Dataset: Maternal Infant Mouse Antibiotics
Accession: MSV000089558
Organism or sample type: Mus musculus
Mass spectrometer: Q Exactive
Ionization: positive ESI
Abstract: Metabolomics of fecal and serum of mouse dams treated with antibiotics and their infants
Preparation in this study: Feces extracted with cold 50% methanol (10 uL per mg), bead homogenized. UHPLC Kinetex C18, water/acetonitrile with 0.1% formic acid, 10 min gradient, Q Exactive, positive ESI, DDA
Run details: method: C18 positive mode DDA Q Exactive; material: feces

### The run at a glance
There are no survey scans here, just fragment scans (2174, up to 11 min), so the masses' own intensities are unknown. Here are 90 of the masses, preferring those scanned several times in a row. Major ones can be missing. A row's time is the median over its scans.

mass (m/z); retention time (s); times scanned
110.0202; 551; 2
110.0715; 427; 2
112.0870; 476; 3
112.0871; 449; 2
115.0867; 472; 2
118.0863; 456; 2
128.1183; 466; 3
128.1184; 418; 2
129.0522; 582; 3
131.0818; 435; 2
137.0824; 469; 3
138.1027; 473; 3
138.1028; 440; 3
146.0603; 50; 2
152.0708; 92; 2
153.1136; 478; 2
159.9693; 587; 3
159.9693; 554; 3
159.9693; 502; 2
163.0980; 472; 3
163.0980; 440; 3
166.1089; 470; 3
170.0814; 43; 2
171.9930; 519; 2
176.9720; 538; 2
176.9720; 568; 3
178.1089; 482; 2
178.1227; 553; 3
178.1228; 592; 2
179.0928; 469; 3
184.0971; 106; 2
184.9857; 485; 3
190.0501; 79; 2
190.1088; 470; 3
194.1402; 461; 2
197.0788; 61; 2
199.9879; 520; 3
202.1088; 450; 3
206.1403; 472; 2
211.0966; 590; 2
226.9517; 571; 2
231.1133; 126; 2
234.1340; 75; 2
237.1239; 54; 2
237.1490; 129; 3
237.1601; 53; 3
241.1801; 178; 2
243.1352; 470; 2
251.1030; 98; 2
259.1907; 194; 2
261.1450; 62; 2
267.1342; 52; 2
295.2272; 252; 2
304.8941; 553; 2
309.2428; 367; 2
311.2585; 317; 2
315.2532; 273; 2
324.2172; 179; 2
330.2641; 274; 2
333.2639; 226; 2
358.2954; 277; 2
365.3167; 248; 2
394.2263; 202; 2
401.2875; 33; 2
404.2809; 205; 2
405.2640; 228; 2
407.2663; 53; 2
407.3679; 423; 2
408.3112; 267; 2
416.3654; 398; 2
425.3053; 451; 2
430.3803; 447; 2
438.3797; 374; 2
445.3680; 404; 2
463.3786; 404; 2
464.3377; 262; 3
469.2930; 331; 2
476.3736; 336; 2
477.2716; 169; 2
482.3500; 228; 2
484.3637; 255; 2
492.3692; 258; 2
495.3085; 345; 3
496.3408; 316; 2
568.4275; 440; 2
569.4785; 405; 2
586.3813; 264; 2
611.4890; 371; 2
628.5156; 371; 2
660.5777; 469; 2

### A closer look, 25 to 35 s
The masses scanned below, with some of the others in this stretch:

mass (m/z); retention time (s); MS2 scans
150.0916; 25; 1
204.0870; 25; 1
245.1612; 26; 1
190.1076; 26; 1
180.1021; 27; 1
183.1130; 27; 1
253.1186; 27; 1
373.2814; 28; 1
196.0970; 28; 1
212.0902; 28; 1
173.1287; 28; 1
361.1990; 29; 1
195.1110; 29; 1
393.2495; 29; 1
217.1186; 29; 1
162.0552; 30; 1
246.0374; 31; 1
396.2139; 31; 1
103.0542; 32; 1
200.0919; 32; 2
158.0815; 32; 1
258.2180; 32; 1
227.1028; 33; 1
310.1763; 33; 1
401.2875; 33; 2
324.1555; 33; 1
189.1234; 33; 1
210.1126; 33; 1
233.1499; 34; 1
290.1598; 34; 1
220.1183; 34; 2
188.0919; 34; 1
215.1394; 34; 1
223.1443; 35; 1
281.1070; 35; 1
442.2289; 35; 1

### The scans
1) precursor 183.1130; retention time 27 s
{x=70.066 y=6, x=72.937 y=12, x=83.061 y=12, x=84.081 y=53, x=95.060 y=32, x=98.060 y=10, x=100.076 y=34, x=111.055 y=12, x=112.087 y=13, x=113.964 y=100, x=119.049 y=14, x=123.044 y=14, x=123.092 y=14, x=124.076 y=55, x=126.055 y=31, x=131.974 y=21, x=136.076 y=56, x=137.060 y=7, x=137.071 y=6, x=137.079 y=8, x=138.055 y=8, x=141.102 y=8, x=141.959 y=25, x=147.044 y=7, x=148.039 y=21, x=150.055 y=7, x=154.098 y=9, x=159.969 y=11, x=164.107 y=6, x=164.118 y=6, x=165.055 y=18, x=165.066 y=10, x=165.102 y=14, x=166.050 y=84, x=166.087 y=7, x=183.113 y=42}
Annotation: Ion formula C9H15N2O2+; adduct and structure open. This scan alone may not settle the call.
Chance of each structure for C9H14N2O2 [M+H]+: CC(=O)NCCCN1CC=CC1=O (in silico), p=0.07 | CC#CC(=O)NCCCNC(C)=O (in silico), p=0.03 | not listed, p=0.90
Peak formulas, by exact mass: 183.113 = precursor | 166.087 = C9H12NO2+ loss of NH3 | 165.102 = C9H13N2O+ loss of H2O | 141.102 = C7H13N2O+ loss of C2H2O | 138.055 = C7H8NO2+ loss of C2H7N | 137.071 = C7H9N2O+ loss of C2H6O | 137.060 = C8H9O2+ loss of CH6N2 | 136.076 = C8H10NO+ loss of CH5NO | 126.055 = C6H8NO2+ loss of C3H7N | 124.076 = C7H10NO+ loss of C2H5NO | 123.092 = C7H11N2+ loss of C2H4O2 | 123.044 = C7H7O2+ loss of C2H8N2 | 119.049 = C8H7O+ | 111.055 = C5H7N2O+ loss of C4H8O | 100.076 = C5H10NO+ loss of C4H5NO | 98.060 = C5H8NO+ loss of C4H7NO | 95.060 = C5H7N2+ loss of C4H8O2 | 84.081 = C5H10N+ loss of C4H5NO2 | 83.061 = C4H7N2+ | 70.066 = C4H8N+

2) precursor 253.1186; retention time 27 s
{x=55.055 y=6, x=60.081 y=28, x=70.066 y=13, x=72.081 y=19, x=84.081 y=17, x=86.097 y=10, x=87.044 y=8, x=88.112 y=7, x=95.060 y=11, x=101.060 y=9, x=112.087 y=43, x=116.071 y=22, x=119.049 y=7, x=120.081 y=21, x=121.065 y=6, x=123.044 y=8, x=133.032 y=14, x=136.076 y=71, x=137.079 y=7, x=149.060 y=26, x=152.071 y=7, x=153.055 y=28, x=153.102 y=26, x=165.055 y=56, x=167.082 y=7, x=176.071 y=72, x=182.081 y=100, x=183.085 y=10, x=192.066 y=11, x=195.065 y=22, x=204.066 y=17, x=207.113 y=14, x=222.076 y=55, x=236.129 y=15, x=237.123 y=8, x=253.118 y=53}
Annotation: Tentatively CC(N)C(=O)NC(Cc1ccc(O)cc1)C(=O)O or a related isomer (C12H16N2O4, [M+H]+).
Chance of each structure for C12H16N2O4 [M+H]+: CC(N)C(=O)NC(Cc1ccc(O)cc1)C(=O)O, p=0.41 | CNCC(=O)NC(Cc1ccc(O)cc1)C(=O)O, p=0.06 | H-Beta-Ala-Tyr-OH, NCCC(=O)NC(Cc1ccc(O)cc1)C(=O)O, p=0.05 | not listed, p=0.48
Peak formulas, by exact mass: 253.118 = precursor | 222.076 = C11H12NO4+ loss of CH5N | 207.113 = C11H15N2O2+ loss of CH2O2 | 204.066 = C11H10NO3+ | 195.065 = C10H11O4+ loss of C2H6N2 | 192.066 = C10H10NO3+ loss of C2H7NO | 182.081 = C9H12NO3+ loss of C3H5NO | 176.071 = C10H10NO2+ loss of C2H7NO2 | 167.082 = C8H11N2O2+ loss of C4H6O2 | 165.055 = C9H9O3+ loss of C3H8N2O | 153.102 = C8H13N2O+ | 153.055 = C8H9O3+ | 152.071 = C8H10NO2+ | 149.060 = C9H9O2+ | 136.076 = C8H10NO+ | 123.044 = C7H7O2+ | 121.065 = C8H9O+ | 120.081 = C8H10N+ | 119.049 = C8H7O+ | 116.071 = C5H10NO2+ | 101.060 = C5H9O2+ | 95.060 = C5H7N2+ | 87.044 = C4H7O2+ | 86.097 = C5H12N+ | 84.081 = C5H10N+ | 72.081 = C4H10N+ | 70.066 = C4H8N+ | 60.081 = C3H10N+ | 55.055 = C4H7+

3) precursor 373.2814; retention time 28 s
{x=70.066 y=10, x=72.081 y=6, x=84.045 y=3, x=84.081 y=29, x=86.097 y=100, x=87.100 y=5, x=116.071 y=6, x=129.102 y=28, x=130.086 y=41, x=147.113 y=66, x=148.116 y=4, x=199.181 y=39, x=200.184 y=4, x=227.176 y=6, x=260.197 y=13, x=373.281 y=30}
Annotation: isoleucylisoleucyllysine, C18H36N4O4, [M+H]+, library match (level 2). SMILES CCC(C)C(N)C(=O)NC(C(=O)NC(CCCCN)C(=O)O)C(C)CC No standard was run, so an isomer is possible.
Peak formulas, by exact mass: 373.281 = precursor | 260.197 = C12H26N3O3+ | 227.176 = C12H23N2O2+ | 199.181 = C11H23N2O+ | 147.113 = C6H15N2O2+ | 130.086 = C6H12NO2+ | 129.102 = C6H13N2O+ | 116.071 = C5H10NO2+ | 86.097 = C5H12N+ | 84.081 = C5H10N+ | 84.045 = C4H6NO+ | 72.081 = C4H10N+ | 70.066 = C4H8N+

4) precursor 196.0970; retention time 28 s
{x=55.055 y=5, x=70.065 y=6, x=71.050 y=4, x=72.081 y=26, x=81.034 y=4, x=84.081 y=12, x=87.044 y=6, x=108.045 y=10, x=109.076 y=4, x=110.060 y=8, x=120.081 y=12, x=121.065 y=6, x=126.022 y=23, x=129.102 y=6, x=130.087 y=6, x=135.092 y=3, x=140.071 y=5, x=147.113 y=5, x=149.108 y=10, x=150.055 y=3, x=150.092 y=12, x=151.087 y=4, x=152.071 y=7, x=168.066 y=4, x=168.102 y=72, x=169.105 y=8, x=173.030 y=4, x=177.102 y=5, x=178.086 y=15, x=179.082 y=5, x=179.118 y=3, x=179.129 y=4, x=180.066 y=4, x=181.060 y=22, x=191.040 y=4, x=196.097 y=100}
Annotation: C10H14NO3+; most likely C10H13NO3 as [M+H]+. No structure assigned.
Peak formulas, by exact mass: 196.097 = precursor | 180.066 = C9H10NO3+ loss of CH4 | 178.086 = C10H12NO2+ loss of H2O | 168.102 = C9H14NO2+ loss of CO | 168.066 = C8H10NO3+ loss of C2H4 | 152.071 = C8H10NO2+ loss of C2H4O | 150.092 = C9H12NO+ loss of CH2O2 | 150.055 = C8H8NO2+ loss of C2H6O | 140.071 = C7H10NO2+ loss of C3H4O | 130.087 = C6H12NO2+ loss of C4H2O | 121.065 = C8H9O+ loss of C2H5NO2 | 120.081 = C8H10N+ loss of C2H4O3 | 110.060 = C6H8NO+ loss of C4H6O2 | 108.045 = C6H6NO+ loss of C4H8O2 | 87.044 = C4H7O2+ | 84.081 = C5H10N+ | 81.034 = C5H5O+ | 72.081 = C4H10N+ | 71.050 = C4H7O+ | 70.065 = C4H8N+ | 55.055 = C4H7+

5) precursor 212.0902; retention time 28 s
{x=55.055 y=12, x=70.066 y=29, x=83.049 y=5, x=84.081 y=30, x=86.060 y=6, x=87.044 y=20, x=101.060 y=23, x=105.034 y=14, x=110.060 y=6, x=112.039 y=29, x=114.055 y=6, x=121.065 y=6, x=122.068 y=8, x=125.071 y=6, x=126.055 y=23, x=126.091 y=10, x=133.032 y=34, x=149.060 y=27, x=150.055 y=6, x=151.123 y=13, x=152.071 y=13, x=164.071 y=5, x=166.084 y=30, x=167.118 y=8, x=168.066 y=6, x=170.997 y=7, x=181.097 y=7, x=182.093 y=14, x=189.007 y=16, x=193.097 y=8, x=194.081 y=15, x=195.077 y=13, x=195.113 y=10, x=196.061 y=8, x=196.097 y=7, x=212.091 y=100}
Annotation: Precursor loses CH2O2 to 166.084. Fragments with one fitting formula: 168.066 C8H10NO3+, 152.071 C8H10NO2+, 126.091 C7H12NO+, 126.055 C6H8NO2+, 121.065 C8H9O+, 114.055 C5H8NO2+, 112.039 C5H6NO2+, 110.060 C6H8NO+, 101.060 C5H9O2+, 87.044 C4H7O2+, 86.060 C4H8NO+, 84.081 C5H10N+, 83.049 C5H7O+, 70.066 C4H8N+, 55.055 C4H7+. Possible markers: 84.081 (lysine or pipecolate immonium), 70.066 (proline immonium). No confident formula. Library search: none.

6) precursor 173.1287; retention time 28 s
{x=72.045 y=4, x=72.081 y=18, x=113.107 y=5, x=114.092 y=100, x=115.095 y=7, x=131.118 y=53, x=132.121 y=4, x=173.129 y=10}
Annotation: N-(4-acetamidobutyl)acetamide, C8H16N2O2, [M+H]+, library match (level 2). SMILES CC(=O)NCCCCNC(C)=O Isomers are not excluded. (Organic acids and derivatives / Carboxylic acids and derivatives).
Peak formulas, by exact mass: 173.129 = precursor | 131.118 = C6H15N2O+ loss of C2H2O | 114.092 = C6H12NO+ from *CCCCNC(C)=O | 113.107 = C6H13N2+ loss of C2H4O2 | 72.081 = C4H10N+ | 72.045 = C3H6NO+

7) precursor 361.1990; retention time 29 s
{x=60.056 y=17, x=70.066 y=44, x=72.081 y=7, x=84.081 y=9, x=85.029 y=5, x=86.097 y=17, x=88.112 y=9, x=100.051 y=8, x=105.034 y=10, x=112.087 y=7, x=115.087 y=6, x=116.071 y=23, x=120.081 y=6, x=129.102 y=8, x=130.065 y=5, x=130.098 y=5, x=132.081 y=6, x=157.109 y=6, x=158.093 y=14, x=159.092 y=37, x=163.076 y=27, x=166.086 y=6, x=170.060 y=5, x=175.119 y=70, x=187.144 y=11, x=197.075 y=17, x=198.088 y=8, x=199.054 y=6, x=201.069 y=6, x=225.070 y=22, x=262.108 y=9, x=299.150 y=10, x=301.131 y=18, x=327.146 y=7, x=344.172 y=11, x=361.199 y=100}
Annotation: C17H25N6O3+; most likely C17H24N6O3 as [M+H]+. No structure assigned.
Chance of each structure for C17H24N6O3 [M+H]+: tryptophylarginine, NC(N)=NCCCC(NC(=O)C(N)Cc1c[nH]c2ccccc12)C(=O)O, p=0.23 | N=C(N)NCCCC(N)C(=O)NC(Cc1c[nH]c2ccccc12)C(=O)O, p=0.07 | not listed, p=0.70
Peak formulas, by exact mass: 361.199 = precursor | 344.172 = C17H22N5O3+ loss of NH3 | 299.150 = C16H19N4O2+ loss of CH6N2O | 198.088 = C8H12N3O3+ | 187.144 = C9H19N2O2+ | 175.119 = C6H15N4O2+ | 170.060 = C11H8NO+ | 166.086 = C9H12NO2+ | 163.076 = C10H11O2+ | 159.092 = C10H11N2+ | 158.093 = C6H12N3O2+ | 157.109 = C6H13N4O+ | 132.081 = C9H10N+ | 130.098 = C5H12N3O+ | 130.065 = C9H8N+ | 129.102 = C6H13N2O+ | 120.081 = C8H10N+ | 116.071 = C5H10NO2+ | 115.087 = C5H11N2O+ | 112.087 = C5H10N3+ | 105.034 = C7H5O+ | 100.051 = C3H6N3O+ | 88.112 = C5H14N+ | 86.097 = C5H12N+ | 85.029 = C4H5O2+ | 84.081 = C5H10N+ | 72.081 = C4H10N+ | 70.066 = C4H8N+

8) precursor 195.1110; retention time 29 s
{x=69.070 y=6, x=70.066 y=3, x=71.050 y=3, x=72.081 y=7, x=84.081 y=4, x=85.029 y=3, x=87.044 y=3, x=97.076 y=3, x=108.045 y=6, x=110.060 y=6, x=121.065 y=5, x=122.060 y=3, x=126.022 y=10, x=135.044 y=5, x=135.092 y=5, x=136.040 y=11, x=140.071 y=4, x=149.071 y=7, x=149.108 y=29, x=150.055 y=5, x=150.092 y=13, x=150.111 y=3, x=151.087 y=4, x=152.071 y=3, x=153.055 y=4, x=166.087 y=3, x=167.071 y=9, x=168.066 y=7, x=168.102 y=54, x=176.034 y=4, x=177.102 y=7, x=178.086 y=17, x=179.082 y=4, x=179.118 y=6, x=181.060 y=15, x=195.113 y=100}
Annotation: Elutes with scan 6, and together they fit one molecule, C8H16N2O2, as [M+H]+ there and [M+Na]+ here. From this scan alone: Fragments with one fitting formula: 151.087 C8H11N2O+, 135.092 C8H11N2+, 110.060 C6H8NO+, 108.045 C6H6NO+, 97.076 C5H9N2+, 84.081 C5H10N+, 72.081 C4H10N+, 71.050 C4H7O+, 70.066 C4H8N+, 69.070 C5H9+. No confident formula. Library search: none.

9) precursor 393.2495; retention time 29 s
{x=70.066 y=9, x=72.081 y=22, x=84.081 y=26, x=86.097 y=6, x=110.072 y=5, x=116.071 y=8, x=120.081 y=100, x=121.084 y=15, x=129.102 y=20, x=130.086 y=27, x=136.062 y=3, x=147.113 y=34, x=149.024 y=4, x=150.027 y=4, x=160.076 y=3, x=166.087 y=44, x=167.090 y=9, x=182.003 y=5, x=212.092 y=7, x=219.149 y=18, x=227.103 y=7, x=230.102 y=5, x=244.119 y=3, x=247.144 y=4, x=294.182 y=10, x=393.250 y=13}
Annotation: Tentatively phenylalanylvalyllysine, CC(C)C(NC(=O)C(N)Cc1ccccc1)C(=O)NC(CCCCN)C(=O)O or a related isomer (C20H32N4O4, [M+H]+).
Chance of each structure for C20H32N4O4 [M+H]+: phenylalanylvalyllysine, CC(C)C(NC(=O)C(N)Cc1ccccc1)C(=O)NC(CCCCN)C(=O)O, p=0.11 | valylphenylalanyllysine, CC(C)C(N)C(=O)NC(Cc1ccccc1)C(=O)NC(CCCCN)C(=O)O, p=0.04 | not listed, p=0.85
Peak formulas, by exact mass: 393.250 = precursor | 294.182 = C15H24N3O3+ loss of C5H9NO | 247.144 = C14H19N2O2+ | 227.103 = C10H15N2O4+ | 219.149 = C13H19N2O+ | 212.092 = C10H14NO4+ | 166.087 = C9H12NO2+ | 149.024 = C8H5O3+ | 147.113 = C6H15N2O2+ | 130.086 = C6H12NO2+ | 129.102 = C6H13N2O+ | 120.081 = C8H10N+ | 116.071 = C5H10NO2+ | 110.072 = C5H8N3+ | 86.097 = C5H12N+ | 84.081 = C5H10N+ | 72.081 = C4H10N+ | 70.066 = C4H8N+

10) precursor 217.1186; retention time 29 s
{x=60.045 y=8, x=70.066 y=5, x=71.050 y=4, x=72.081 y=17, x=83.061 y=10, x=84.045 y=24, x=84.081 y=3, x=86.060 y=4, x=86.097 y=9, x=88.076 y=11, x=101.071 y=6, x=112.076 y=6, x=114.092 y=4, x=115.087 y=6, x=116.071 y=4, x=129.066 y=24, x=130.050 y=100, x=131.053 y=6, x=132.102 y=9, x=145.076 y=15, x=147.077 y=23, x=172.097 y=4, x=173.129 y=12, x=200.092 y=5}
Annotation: Tentatively butyrylglutamine, CCCC(=O)NC(CCC(N)=O)C(=O)O or a related isomer (C9H16N2O4, [M+H]+). Class: Carboxylic acids and derivatives.
Chance of each structure for C9H16N2O4 [M+H]+: butyrylglutamine, CCCC(=O)NC(CCC(N)=O)C(=O)O, p=0.18 | not listed, p=0.82
Peak formulas, by exact mass: 200.092 = C9H14NO4+ loss of NH3 | 173.129 = C8H17N2O2+ loss of CO2 | 172.097 = C8H14NO3+ loss of CH3NO | 147.077 = C5H11N2O3+ loss of C4H6O | 145.076 = C9H9N2+ | 132.102 = C6H14NO2+ loss of C3H3NO2 | 130.050 = C5H8NO3+ loss of C4H9NO | 129.066 = C5H9N2O2+ loss of C4H8O2 | 115.087 = C5H11N2O+ | 112.076 = C6H10NO+ | 101.071 = C4H9N2O+ | 88.076 = C4H10NO+ | 86.097 = C5H12N+ | 84.045 = C4H6NO+ | 83.061 = C4H7N2+ | 72.081 = C4H10N+ | 70.066 = C4H8N+ | 60.045 = C2H6NO+

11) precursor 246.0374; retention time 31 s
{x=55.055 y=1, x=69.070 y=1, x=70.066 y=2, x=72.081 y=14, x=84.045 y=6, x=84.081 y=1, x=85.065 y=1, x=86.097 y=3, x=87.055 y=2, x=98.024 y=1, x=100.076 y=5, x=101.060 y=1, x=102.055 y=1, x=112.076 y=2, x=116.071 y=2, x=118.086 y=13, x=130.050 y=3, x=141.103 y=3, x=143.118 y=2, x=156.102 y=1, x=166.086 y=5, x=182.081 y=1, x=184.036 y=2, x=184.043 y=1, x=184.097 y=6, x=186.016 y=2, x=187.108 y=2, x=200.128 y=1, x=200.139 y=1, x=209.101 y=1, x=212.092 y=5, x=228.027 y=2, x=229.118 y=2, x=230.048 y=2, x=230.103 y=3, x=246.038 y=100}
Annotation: Ion formula C10H9NNaO5+; adduct and structure open. Another ion of the same compound would help confirm this.

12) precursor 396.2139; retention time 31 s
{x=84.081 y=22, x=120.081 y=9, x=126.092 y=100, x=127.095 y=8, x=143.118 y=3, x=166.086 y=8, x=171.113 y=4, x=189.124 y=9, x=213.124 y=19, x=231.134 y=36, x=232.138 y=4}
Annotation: Fragments with one fitting formula: 166.086 C9H12NO2+, 126.092 C7H12NO+, 120.081 C8H10N+, 84.081 C5H10N+. Possible markers: 84.081 (lysine or pipecolate immonium). Ranked ion formulas (unconfirmed): C19H30N3O6+ 0.21. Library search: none.

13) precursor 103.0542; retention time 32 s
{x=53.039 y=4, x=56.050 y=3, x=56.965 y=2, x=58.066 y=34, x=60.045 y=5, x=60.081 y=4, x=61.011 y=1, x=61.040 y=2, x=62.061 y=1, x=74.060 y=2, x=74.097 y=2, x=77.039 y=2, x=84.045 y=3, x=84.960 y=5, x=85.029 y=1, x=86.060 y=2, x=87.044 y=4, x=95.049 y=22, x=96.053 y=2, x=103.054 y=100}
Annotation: Best ion formula, uncertain: C8H7+. Another ion of the same compound would help confirm this.

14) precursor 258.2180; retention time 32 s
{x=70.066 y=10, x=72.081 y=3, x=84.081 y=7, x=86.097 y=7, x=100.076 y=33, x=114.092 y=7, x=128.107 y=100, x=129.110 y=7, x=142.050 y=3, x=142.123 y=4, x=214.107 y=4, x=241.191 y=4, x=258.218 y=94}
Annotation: C13H28N3O2+; most likely C13H27N3O2 as [M+H]+. No structure assigned.
Chance of each structure for C13H27N3O2 [M+H]+: CCCC(=O)NCCCCNCCCNC(C)=O (in silico), p=0.12 | CCCC(=O)NCCCNCCCCNC(C)=O (in silico), p=0.07 | not listed, p=0.81
Peak formulas, by exact mass: 258.218 = precursor | 142.123 = C8H16NO+ | 128.107 = C7H14NO+ | 114.092 = C6H12NO+ | 100.076 = C5H10NO+ | 86.097 = C5H12N+ | 84.081 = C5H10N+ | 70.066 = C4H8N+

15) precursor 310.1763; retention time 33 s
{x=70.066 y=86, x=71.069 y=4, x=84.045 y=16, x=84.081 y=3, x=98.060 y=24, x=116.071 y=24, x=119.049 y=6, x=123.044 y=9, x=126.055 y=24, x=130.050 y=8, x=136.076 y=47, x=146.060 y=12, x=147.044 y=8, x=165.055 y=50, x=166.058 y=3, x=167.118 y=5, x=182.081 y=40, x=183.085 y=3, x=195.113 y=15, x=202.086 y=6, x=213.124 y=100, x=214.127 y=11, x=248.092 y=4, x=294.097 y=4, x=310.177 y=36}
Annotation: [M+H]+ of C15H23N3O4; probably Pro-Pro-Pro, O=C(O)C1CCCN1C(=O)C1CCCN1C(=O)C1CCCN1 or a near isomer. Class: Polypeptides.
Peak formulas, by exact mass: 310.177 = precursor | 213.124 = C10H17N2O3+ loss of C5H7NO | 202.086 = C12H12NO2+ | 195.113 = C10H15N2O2+ | 182.081 = C9H12NO3+ | 167.118 = C9H15N2O+ | 165.055 = C9H9O3+ | 147.044 = C9H7O2+ | 146.060 = C9H8NO+ | 136.076 = C8H10NO+ | 130.050 = C5H8NO3+ | 126.055 = C6H8NO2+ | 123.044 = C7H7O2+ | 119.049 = C8H7O+ | 116.071 = C5H10NO2+ | 98.060 = C5H8NO+ | 84.045 = C4H6NO+ | 70.066 = C4H8N+

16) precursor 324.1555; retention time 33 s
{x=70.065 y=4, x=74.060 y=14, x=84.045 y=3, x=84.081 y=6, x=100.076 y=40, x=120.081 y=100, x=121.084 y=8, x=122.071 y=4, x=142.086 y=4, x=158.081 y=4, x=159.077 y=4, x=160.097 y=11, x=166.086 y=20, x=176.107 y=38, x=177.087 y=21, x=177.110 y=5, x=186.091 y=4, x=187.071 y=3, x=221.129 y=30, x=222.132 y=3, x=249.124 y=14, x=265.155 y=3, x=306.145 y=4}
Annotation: Tentatively Phe-Thr-Gly, CC(O)C(NC(=O)C(N)Cc1ccccc1)C(=O)NCC(=O)O or a related isomer (C15H21N3O5, [M+H]+).
Peak formulas, by exact mass: 306.145 = C15H20N3O4+ loss of H2O | 249.124 = C13H17N2O3+ loss of C2H5NO2 | 221.129 = C12H17N2O2+ | 177.087 = C6H13N2O4+ | 176.107 = C11H14NO+ | 166.086 = C9H12NO2+ | 160.097 = C7H14NO3+ | 159.077 = C6H11N2O3+ | 158.081 = C7H12NO3+ | 122.071 = C6H8N3+ | 120.081 = C8H10N+ | 100.076 = C5H10NO+ | 84.081 = C5H10N+ | 74.060 = C3H8NO+ | 70.065 = C4H8N+

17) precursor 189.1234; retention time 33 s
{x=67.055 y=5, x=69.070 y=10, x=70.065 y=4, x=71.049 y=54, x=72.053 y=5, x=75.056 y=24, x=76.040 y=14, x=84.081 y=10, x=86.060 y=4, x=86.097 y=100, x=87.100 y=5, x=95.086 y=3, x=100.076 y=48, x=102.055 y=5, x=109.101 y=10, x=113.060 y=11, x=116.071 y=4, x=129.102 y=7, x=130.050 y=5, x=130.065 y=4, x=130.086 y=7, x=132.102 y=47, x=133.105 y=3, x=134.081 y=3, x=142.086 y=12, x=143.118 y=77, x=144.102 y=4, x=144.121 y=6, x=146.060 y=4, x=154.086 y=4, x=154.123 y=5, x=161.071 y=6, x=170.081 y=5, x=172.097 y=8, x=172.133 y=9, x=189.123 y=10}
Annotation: Tentatively Gly-Ile, CCC(C)C(NC(=O)CN)C(=O)O or a related isomer (C8H16N2O3, [M+H]+). Class: Carboxylic acids and derivatives.
Peak formulas, by exact mass: 189.123 = precursor | 172.097 = C8H14NO3+ loss of NH3 | 144.102 = C7H14NO2+ loss of CH3NO | 143.118 = C7H15N2O+ loss of CH2O2 | 142.086 = C7H12NO2+ loss of CH5NO | 132.102 = C6H14NO2+ loss of C2H3NO | 130.086 = C6H12NO2+ loss of C2H5NO | 130.050 = C5H8NO3+ loss of C3H9N | 129.102 = C6H13N2O+ loss of C2H4O2 | 116.071 = C5H10NO2+ loss of C3H7NO | 113.060 = C6H9O2+ loss of C2H8N2O | 102.055 = C4H8NO2+ loss of C4H9NO | 100.076 = C5H10NO+ loss of C3H7NO2 | 86.097 = C5H12N+ | 86.060 = C4H8NO+ | 84.081 = C5H10N+ | 76.040 = C2H6NO2+ | 75.056 = C2H7N2O+ | 71.049 = C4H7O+ | 70.065 = C4H8N+ | 69.070 = C5H9+ | 67.055 = C5H7+

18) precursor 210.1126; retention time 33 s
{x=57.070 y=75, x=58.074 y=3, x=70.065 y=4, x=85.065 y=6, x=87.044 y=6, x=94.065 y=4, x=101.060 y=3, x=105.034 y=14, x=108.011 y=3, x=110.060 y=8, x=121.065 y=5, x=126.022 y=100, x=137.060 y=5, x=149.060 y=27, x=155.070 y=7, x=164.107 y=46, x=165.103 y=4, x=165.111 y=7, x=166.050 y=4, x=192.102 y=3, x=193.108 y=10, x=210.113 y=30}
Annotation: Ion formula C11H16NO3+; adduct and structure open.
Peak formulas, by exact mass: 210.113 = precursor | 164.107 = C10H14NO+ loss of CH2O2 | 155.070 = C8H11O3+ loss of C3H5N | 149.060 = C9H9O2+ loss of C2H7NO | 137.060 = C8H9O2+ loss of C3H7NO | 121.065 = C8H9O+ loss of C3H7NO2 | 110.060 = C6H8NO+ | 105.034 = C7H5O+ | 94.065 = C6H8N+ | 87.044 = C4H7O2+ | 85.065 = C5H9O+ | 70.065 = C4H8N+ | 57.070 = C4H9+

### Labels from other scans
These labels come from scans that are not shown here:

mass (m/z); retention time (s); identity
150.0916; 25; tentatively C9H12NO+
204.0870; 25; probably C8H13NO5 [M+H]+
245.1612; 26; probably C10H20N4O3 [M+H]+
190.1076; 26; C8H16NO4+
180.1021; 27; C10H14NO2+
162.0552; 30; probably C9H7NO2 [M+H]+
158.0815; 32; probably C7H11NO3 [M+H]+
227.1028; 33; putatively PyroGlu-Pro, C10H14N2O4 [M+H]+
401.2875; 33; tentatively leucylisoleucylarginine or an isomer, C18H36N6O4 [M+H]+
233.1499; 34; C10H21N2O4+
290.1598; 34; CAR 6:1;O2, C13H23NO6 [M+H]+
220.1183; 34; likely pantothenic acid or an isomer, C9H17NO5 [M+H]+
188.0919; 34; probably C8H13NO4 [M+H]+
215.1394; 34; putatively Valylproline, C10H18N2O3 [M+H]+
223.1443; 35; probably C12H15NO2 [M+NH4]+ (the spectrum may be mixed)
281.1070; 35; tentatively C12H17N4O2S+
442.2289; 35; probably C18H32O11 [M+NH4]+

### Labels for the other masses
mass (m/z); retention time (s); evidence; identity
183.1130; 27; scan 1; probably C9H15N2O2+
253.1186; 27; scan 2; tentatively CC(N)C(=O)NC(Cc1ccc(O)cc1)C(=O)O or an isomer, C12H16N2O4 [M+H]+
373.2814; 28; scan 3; putatively isoleucylisoleucyllysine or an isomer, C18H36N4O4 [M+H]+
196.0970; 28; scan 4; probably C10H13NO3 [M+H]+
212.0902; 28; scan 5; no label
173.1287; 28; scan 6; putatively N-(4-acetamidobutyl)acetamide, C8H16N2O2 [M+H]+
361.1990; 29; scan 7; probably C17H24N6O3 [M+H]+
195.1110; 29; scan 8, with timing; probably [M+Na]+ of the molecule that gives 173.1287 (putatively N-(4-acetamidobutyl)acetamide)
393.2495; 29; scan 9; tentatively phenylalanylvalyllysine or an isomer, C20H32N4O4 [M+H]+
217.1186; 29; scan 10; tentatively butyrylglutamine or an isomer, C9H16N2O4 [M+H]+
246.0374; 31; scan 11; probably C10H9NNaO5+
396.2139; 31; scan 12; no label
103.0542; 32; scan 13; tentatively C8H7+
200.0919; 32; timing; probably [M+H-NH3]+ of the molecule that gives 217.1186 (tentatively butyrylglutamine or an isomer)
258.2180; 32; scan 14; probably C13H27N3O2 [M+H]+
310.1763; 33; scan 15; likely Pro-Pro-Pro or an isomer, C15H23N3O4 [M+H]+
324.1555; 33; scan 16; tentatively Phe-Thr-Gly or an isomer, C15H21N3O5 [M+H]+
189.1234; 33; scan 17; tentatively Gly-Ile or an isomer, C8H16N2O3 [M+H]+
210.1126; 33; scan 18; C11H16NO3+

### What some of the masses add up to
- At 28 s, 2 masses probably come from one molecule, putatively N-(4-acetamidobutyl)acetamide (C8H16N2O2): 173.1287 [M+H]+ and 195.1110 [M+Na]+.
- At 29 s, 2 masses probably come from one molecule, tentatively butyrylglutamine or an isomer (C9H16N2O4): 217.1186 [M+H]+ and 200.0919 [M+H-NH3]+.